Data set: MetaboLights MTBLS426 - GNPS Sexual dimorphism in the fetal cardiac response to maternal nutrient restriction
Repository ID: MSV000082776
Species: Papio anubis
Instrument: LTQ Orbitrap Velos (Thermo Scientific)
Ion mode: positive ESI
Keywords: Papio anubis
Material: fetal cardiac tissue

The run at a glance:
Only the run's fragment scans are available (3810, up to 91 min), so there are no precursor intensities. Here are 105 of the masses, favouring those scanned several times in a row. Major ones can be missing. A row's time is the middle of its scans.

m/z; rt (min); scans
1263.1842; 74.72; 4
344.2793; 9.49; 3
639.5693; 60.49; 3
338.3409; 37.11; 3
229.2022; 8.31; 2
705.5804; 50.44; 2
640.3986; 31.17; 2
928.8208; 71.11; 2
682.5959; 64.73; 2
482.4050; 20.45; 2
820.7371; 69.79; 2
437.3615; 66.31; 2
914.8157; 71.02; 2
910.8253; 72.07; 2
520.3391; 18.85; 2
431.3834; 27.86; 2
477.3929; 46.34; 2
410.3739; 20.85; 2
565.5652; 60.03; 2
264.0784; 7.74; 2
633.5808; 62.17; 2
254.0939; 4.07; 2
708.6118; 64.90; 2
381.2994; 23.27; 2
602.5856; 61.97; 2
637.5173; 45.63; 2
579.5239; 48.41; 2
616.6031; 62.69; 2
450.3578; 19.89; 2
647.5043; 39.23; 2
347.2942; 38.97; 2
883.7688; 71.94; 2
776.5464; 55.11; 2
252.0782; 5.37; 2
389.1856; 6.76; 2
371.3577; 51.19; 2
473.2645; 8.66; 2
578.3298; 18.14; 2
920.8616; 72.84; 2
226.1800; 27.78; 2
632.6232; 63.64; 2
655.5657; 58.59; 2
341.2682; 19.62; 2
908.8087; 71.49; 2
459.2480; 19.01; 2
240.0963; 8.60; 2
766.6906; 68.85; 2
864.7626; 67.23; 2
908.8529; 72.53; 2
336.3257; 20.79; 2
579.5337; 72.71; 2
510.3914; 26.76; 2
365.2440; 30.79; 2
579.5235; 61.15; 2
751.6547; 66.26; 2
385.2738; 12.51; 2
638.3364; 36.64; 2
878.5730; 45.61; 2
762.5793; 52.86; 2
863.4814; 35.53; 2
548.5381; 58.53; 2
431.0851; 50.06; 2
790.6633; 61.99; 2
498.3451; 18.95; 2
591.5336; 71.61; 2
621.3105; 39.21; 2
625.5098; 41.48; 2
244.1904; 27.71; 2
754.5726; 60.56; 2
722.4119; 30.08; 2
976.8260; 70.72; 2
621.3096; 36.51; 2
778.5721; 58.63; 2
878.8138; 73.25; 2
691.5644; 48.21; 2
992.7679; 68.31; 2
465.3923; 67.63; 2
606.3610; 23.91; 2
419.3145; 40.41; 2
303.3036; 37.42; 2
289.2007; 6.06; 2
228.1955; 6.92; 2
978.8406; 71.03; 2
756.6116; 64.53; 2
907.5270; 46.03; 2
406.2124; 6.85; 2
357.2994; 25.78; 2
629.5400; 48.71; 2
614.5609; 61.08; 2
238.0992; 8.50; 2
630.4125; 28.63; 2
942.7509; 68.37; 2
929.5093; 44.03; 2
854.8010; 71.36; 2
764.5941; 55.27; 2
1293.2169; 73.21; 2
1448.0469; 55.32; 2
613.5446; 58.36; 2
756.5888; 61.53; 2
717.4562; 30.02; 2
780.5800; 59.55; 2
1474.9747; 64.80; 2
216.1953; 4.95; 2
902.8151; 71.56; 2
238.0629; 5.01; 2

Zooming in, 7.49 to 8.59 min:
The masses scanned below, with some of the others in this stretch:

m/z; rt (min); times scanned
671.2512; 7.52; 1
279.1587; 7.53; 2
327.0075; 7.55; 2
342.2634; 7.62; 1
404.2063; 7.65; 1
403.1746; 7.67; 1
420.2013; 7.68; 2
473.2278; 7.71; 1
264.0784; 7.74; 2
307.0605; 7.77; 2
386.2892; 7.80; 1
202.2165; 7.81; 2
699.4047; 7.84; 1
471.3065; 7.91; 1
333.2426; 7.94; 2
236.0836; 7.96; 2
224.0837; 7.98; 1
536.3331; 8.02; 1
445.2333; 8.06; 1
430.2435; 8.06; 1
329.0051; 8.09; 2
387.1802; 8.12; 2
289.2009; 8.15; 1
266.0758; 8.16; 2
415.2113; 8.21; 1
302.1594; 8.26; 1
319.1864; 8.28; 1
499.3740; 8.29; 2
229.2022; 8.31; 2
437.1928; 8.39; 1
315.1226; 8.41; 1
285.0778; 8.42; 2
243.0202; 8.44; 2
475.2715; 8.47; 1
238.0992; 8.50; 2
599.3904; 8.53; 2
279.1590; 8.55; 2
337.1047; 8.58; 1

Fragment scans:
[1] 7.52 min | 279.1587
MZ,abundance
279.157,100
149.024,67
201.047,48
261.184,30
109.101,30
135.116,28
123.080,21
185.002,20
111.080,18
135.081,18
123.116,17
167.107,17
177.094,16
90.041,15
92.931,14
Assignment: Ion C16H23O4+, likely [M+H]+ of C16H22O4; structure open.
Structure candidates for C16H22O4 [M+H]+, most likely first:
- Octyl hydrogen phthalate, CCCCCCCCOC(=O)c1ccccc1C(=O)O, p=0.06
- Dibutyl phthalate, CCCCOC(=O)c1ccccc1C(=O)OCCCC, p=0.03
- Diisobutyl phthalate, CC(C)COC(=O)c1ccccc1C(=O)OCC(C)C, p=0.03
- not listed, p=0.88
Fragment ions:
- 279.157: C16H23O4+ (precursor)
- 167.107: C10H15O2+ (C6H8O2 lost)
- 149.024: C8H5O3+ (C8H18O lost)
- 135.081: C9H11O+ (C7H12O3 lost)
- 123.116: C9H15+ (C7H8O4 lost)
- 123.080: C8H11O+ (C8H12O3 lost)
- 111.080: C7H11O+ (C9H12O3 lost)
- 109.101: C8H13+ (C8H10O4 lost)

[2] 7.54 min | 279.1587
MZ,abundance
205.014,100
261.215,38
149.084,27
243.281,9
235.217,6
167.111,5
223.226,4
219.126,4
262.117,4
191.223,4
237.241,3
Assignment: The ion is C16H23O4+. A better scan would help confirm this. Much of the strong signal is not assigned to this ion.

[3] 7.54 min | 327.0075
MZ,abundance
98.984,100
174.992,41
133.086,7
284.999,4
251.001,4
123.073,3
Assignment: Best ion formula, uncertain: C9H19Cl3O4P+.
Structure candidates for C9H18Cl3O4P [M+H]+, most likely first:
- Tris(2-chloropropyl) phosphate, CC(Cl)COP(=O)(OCC(C)Cl)OCC(C)Cl, p=0.38
- Tris(1-chloro-2-propyl)phosphate, CC(CCl)OP(=O)(OC(C)CCl)OC(C)CCl, p=0.17
- bis(1-chloropropan-2-yl) 2-chloropropyl phosphate, CC(Cl)COP(=O)(OC(C)CCl)OC(C)CCl, p=0.06
- 1-chloropropan-2-yl bis(2-chloropropyl) phosphate, CC(Cl)COP(=O)(OCC(C)Cl)OC(C)CCl, p=0.04
- Tris(3-chloropropyl) phosphate, O=P(OCCCCl)(OCCCCl)OCCCCl, p=0.04
- not listed, p=0.31
Fragment ions:
- 284.999: C7H17Cl3O3P+ (C2H2O lost)

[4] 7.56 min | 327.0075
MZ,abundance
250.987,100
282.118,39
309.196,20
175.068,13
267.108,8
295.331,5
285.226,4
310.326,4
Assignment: Best ion formula, uncertain: C9H19Cl3O4P+. A better scan would help confirm this. Much of the strong signal is not assigned to this ion.

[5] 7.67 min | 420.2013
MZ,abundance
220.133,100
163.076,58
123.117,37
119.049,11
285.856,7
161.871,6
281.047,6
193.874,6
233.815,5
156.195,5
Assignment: Formula candidates: C22H30NO7+ 0.68. If right, neutral C22H26O7, [M+NH4]+. Assuming C22H30NO7+: assigned ions: 220.133 C13H18NO2+, 163.076 C10H11O2+, 123.117 C9H15+, 119.049 C8H7O+.

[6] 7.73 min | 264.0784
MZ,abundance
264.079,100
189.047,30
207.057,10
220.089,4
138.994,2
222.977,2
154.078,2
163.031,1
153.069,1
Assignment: Mass differences fit CO2 to 220.089, C2H5NO2 to 189.047. Formula candidates: C14H15ClNO2+ 0.33.

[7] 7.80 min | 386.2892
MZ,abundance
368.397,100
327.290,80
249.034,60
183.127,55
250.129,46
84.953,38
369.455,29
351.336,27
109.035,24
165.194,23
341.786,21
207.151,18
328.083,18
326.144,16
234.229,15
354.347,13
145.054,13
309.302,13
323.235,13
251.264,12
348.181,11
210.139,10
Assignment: Best ion formula, uncertain: C21H40NO5+. Much of the strong signal is not assigned to this ion.

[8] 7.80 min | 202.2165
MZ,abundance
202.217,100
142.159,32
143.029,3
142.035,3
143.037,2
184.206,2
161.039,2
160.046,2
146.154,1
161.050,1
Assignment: The ion is C12H28NO+.
Fragment ions:
- 202.217: C12H28NO+ (precursor)
- 184.206: C12H26N+ (H2O lost)
- 142.159: C9H20N+ (C3H8O lost)

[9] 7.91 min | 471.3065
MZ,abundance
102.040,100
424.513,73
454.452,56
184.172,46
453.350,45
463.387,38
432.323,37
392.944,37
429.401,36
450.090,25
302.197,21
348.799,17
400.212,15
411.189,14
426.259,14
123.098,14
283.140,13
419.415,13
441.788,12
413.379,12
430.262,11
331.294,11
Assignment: Best ion formula, uncertain: C24H43N2O7+. A better scan would help confirm this. Much of the strong signal is not assigned to this ion.

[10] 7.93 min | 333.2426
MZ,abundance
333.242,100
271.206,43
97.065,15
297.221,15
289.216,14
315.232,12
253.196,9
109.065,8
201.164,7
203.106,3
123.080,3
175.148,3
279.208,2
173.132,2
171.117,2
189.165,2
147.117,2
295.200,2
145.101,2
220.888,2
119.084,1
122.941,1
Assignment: Ion C21H33O3+, likely [M+H]+ of C21H32O3; structure open.
Structure candidates for C21H32O3 [M+H]+, most likely first:
- CC(O)C1(O)CCC2C3CCC4=CC(=O)CCC4(C)C3CCC21C, p=0.36
- CC(O)C1CCC2C3CCC4=CC(=O)CCC4(C)C3CCC12CO, p=0.05
- not listed, p=0.59
Fragment ions:
- 333.242: C21H33O3+ (precursor)
- 315.232: C21H31O2+ (H2O lost)
- 297.221: C21H29O+ (2 H2O lost)
- 289.216: C19H29O2+ (C2H4O lost)
- 271.206: C19H27O+ (C2H6O2 lost)
- 253.196: C19H25+
- 203.106: C13H15O2+ (C8H18O lost)
- 201.164: C15H21+ (C6H12O3 lost)
- 175.148: C13H19+ (C8H14O3 lost)
- 173.132: C13H17+ (C8H16O3 lost)
- 171.117: C13H15+ (C8H18O3 lost)
- 147.117: C11H15+ (C10H18O3 lost)
- 123.080: C8H11O+
- 109.065: C7H9O+
- 97.065: C6H9O+

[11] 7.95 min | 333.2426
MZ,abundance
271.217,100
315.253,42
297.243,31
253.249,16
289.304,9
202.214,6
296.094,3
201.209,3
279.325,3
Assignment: The ion is C21H33O3+. A better scan would help confirm this. Much of the strong signal is not assigned to this ion.

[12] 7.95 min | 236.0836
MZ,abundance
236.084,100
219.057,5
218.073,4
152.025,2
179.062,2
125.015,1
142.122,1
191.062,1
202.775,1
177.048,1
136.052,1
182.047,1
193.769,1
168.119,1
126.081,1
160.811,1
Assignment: Best ion formula, uncertain: C13H15ClNO+.
Fragment ions:
- 236.084: C13H15ClNO+ (precursor)
- 219.057: C13H12ClO+ (NH3 lost)
- 218.073: C13H13ClN+ (H2O lost)
- 191.062: C12H12Cl+ (CH3NO lost)
- 179.062: C11H12Cl+ (C2H3NO lost)
- 152.025: C8H7ClN+ (C5H8O lost)
- 136.052: C5H11ClNO+ (C8H4 lost)
- 125.015: C7H6Cl+ (C6H9NO lost)

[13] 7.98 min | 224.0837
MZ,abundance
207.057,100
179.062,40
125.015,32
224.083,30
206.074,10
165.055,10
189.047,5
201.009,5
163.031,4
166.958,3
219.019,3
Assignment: Norketamine, NC1(c2ccccc2Cl)CCCCC1=O or a close isomer (C12H14ClNO, [M+H]+). Likely class: Benzene and substituted derivatives.
Structure candidates for C12H14ClNO [M+H]+, most likely first:
- Norketamine, NC1(c2ccccc2Cl)CCCCC1=O, p=0.49
- not listed, p=0.51
Fragment ions:
- 224.083: C12H15ClNO+ (precursor)
- 207.057: C12H12ClO+ (NH3 lost)
- 206.074: C12H13ClN+ (H2O lost)
- 189.047: C12H10Cl+ (H2O + NH3 lost)
- 179.062: C11H12Cl+ (CH3NO lost)
- 163.031: C10H8Cl+ (C2H7NO lost)
- 125.015: C7H6Cl+ (C5H9NO lost)

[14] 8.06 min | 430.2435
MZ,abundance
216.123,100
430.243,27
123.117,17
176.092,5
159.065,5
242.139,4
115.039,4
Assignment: Likely COC(=O)CCC(=O)OCCN1C(C)(C)CC(OC(=O)CCC(=O)OC)CC1(C)C (C21H35NO8, [M+H]+). Likely class: Carboxylic acids and derivatives.
Structure candidates for C21H35NO8 [M+H]+, most likely first:
- COC(=O)CCC(=O)OCCN1C(C)(C)CC(OC(=O)CCC(=O)OC)CC1(C)C, p=0.77
- not listed, p=0.23
Fragment ions:
- 430.243: C21H36NO8+ (precursor)
- 242.139: C12H20NO4+ (C9H16O4 lost)
- 216.123: C10H18NO4+
- 176.092: C7H14NO4+
- 159.065: C7H11O4+
- 123.117: C9H15+

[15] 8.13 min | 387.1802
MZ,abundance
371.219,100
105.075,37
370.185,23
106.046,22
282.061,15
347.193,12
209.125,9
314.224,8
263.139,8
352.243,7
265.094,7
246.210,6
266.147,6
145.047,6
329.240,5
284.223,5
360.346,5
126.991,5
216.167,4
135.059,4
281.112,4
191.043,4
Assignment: Best ion formula, uncertain: C22H27O6+. A better scan would help confirm this. Much of the strong signal is not assigned to this ion.

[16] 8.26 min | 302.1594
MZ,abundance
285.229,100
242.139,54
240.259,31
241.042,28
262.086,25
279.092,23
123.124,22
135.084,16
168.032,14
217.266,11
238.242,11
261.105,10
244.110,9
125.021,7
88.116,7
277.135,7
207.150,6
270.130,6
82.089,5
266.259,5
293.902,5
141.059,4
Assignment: Best ion formula, uncertain: C14H24NO6+. Another ion of the same compound would help confirm this. Much of the strong signal is not assigned to this ion.

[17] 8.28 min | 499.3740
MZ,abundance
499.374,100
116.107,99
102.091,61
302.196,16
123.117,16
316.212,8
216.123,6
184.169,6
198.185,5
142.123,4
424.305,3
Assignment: Ion C27H51N2O6+, likely [M+H]+ of C27H50N2O6; structure open.
Fragment ions:
- 499.374: C27H51N2O6+ (precursor)
- 316.212: C16H30NO5+ (C11H21NO lost)
- 302.196: C15H28NO5+ (C12H23NO lost)
- 216.123: C10H18NO4+
- 198.185: C12H24NO+
- 184.169: C11H22NO+
- 142.123: C8H16NO+
- 123.117: C9H15+
- 116.107: C6H14NO+
- 102.091: C5H12NO+

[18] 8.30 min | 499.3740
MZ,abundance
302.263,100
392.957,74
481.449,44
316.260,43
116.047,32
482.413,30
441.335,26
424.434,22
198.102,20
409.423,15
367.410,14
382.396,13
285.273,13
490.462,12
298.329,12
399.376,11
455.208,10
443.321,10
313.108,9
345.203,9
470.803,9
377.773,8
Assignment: The ion is C27H51N2O6+. A better scan would help confirm this.

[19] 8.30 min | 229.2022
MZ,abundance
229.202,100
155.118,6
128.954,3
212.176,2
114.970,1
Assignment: Ion C11H25N4O+, likely [M+H]+ of C11H24N4O; structure open.
Fragment ions:
- 229.202: C11H25N4O+ (precursor)
- 212.176: C11H22N3O+ (NH3 lost)
- 155.118: C8H15N2O+ (C3H10N2 lost)

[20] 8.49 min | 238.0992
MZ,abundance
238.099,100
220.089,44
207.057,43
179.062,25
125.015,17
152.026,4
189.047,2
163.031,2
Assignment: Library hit: Ketamine; C13H16ClNO; [M+H]+; CNC1(c2ccccc2Cl)CCCCC1=O.
Fragment ions:
- 238.099: C13H17ClNO+ (precursor)
- 220.089: C13H15ClN+ (H2O lost)
- 207.057: C12H12ClO+ (CH5N lost)
- 189.047: C12H10Cl+
- 179.062: C11H12Cl+ (C2H5NO lost)
- 163.031: C10H8Cl+ (C3H9NO lost)
- 152.026: C8H7ClN+ (C5H10O lost)
- 125.015: C7H6Cl+ chlorobenzyl

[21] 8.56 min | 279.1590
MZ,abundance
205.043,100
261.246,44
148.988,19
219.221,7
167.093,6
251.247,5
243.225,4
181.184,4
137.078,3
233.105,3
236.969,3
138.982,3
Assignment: The ion is C16H23O4+. A better scan would help confirm this. Much of the strong signal is not assigned to this ion.

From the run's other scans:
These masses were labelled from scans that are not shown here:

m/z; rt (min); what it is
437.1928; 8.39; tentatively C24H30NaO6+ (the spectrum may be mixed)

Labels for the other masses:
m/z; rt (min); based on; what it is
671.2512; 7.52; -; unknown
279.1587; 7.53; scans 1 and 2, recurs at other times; probably C16H22O4 [M+H]+ (perhaps background, or a peak's tail)
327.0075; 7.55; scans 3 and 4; tentatively C9H19Cl3O4P+
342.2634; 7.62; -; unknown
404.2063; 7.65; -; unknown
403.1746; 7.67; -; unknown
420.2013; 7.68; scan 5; unknown
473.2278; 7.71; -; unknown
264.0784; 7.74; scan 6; unknown
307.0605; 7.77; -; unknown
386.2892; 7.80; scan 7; tentatively C21H40NO5+ (the spectrum may be mixed)
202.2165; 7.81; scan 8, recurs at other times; C12H28NO+ (perhaps background, or a peak's tail)
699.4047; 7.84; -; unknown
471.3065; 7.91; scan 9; tentatively C24H43N2O7+ (the spectrum may be mixed)
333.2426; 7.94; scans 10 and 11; probably C21H32O3 [M+H]+
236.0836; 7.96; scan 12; tentatively C13H15ClNO+
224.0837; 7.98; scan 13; Norketamine or an isomer, C12H14ClNO [M+H]+
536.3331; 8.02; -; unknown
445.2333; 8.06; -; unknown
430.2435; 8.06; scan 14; likely COC(=O)CCC(=O)OCCN1C(C)(C)CC(OC(=O)CCC(=O)OC)CC1(C)C, C21H35NO8 [M+H]+, usually a lab contaminant
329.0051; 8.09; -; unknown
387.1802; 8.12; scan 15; tentatively C22H27O6+ (the spectrum may be mixed)
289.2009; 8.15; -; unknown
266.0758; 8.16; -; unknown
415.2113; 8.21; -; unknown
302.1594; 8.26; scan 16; tentatively C14H24NO6+ (the spectrum may be mixed)
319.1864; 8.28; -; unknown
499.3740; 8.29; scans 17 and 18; probably C27H50N2O6 [M+H]+
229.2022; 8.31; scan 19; probably C11H24N4O [M+H]+
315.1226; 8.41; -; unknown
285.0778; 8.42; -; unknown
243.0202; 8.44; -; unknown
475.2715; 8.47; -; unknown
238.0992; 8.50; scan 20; putatively Ketamine, C13H16ClNO [M+H]+
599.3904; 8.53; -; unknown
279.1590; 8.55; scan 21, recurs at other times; probably C16H23O4+ (the spectrum may be mixed) (perhaps background, or a peak's tail)
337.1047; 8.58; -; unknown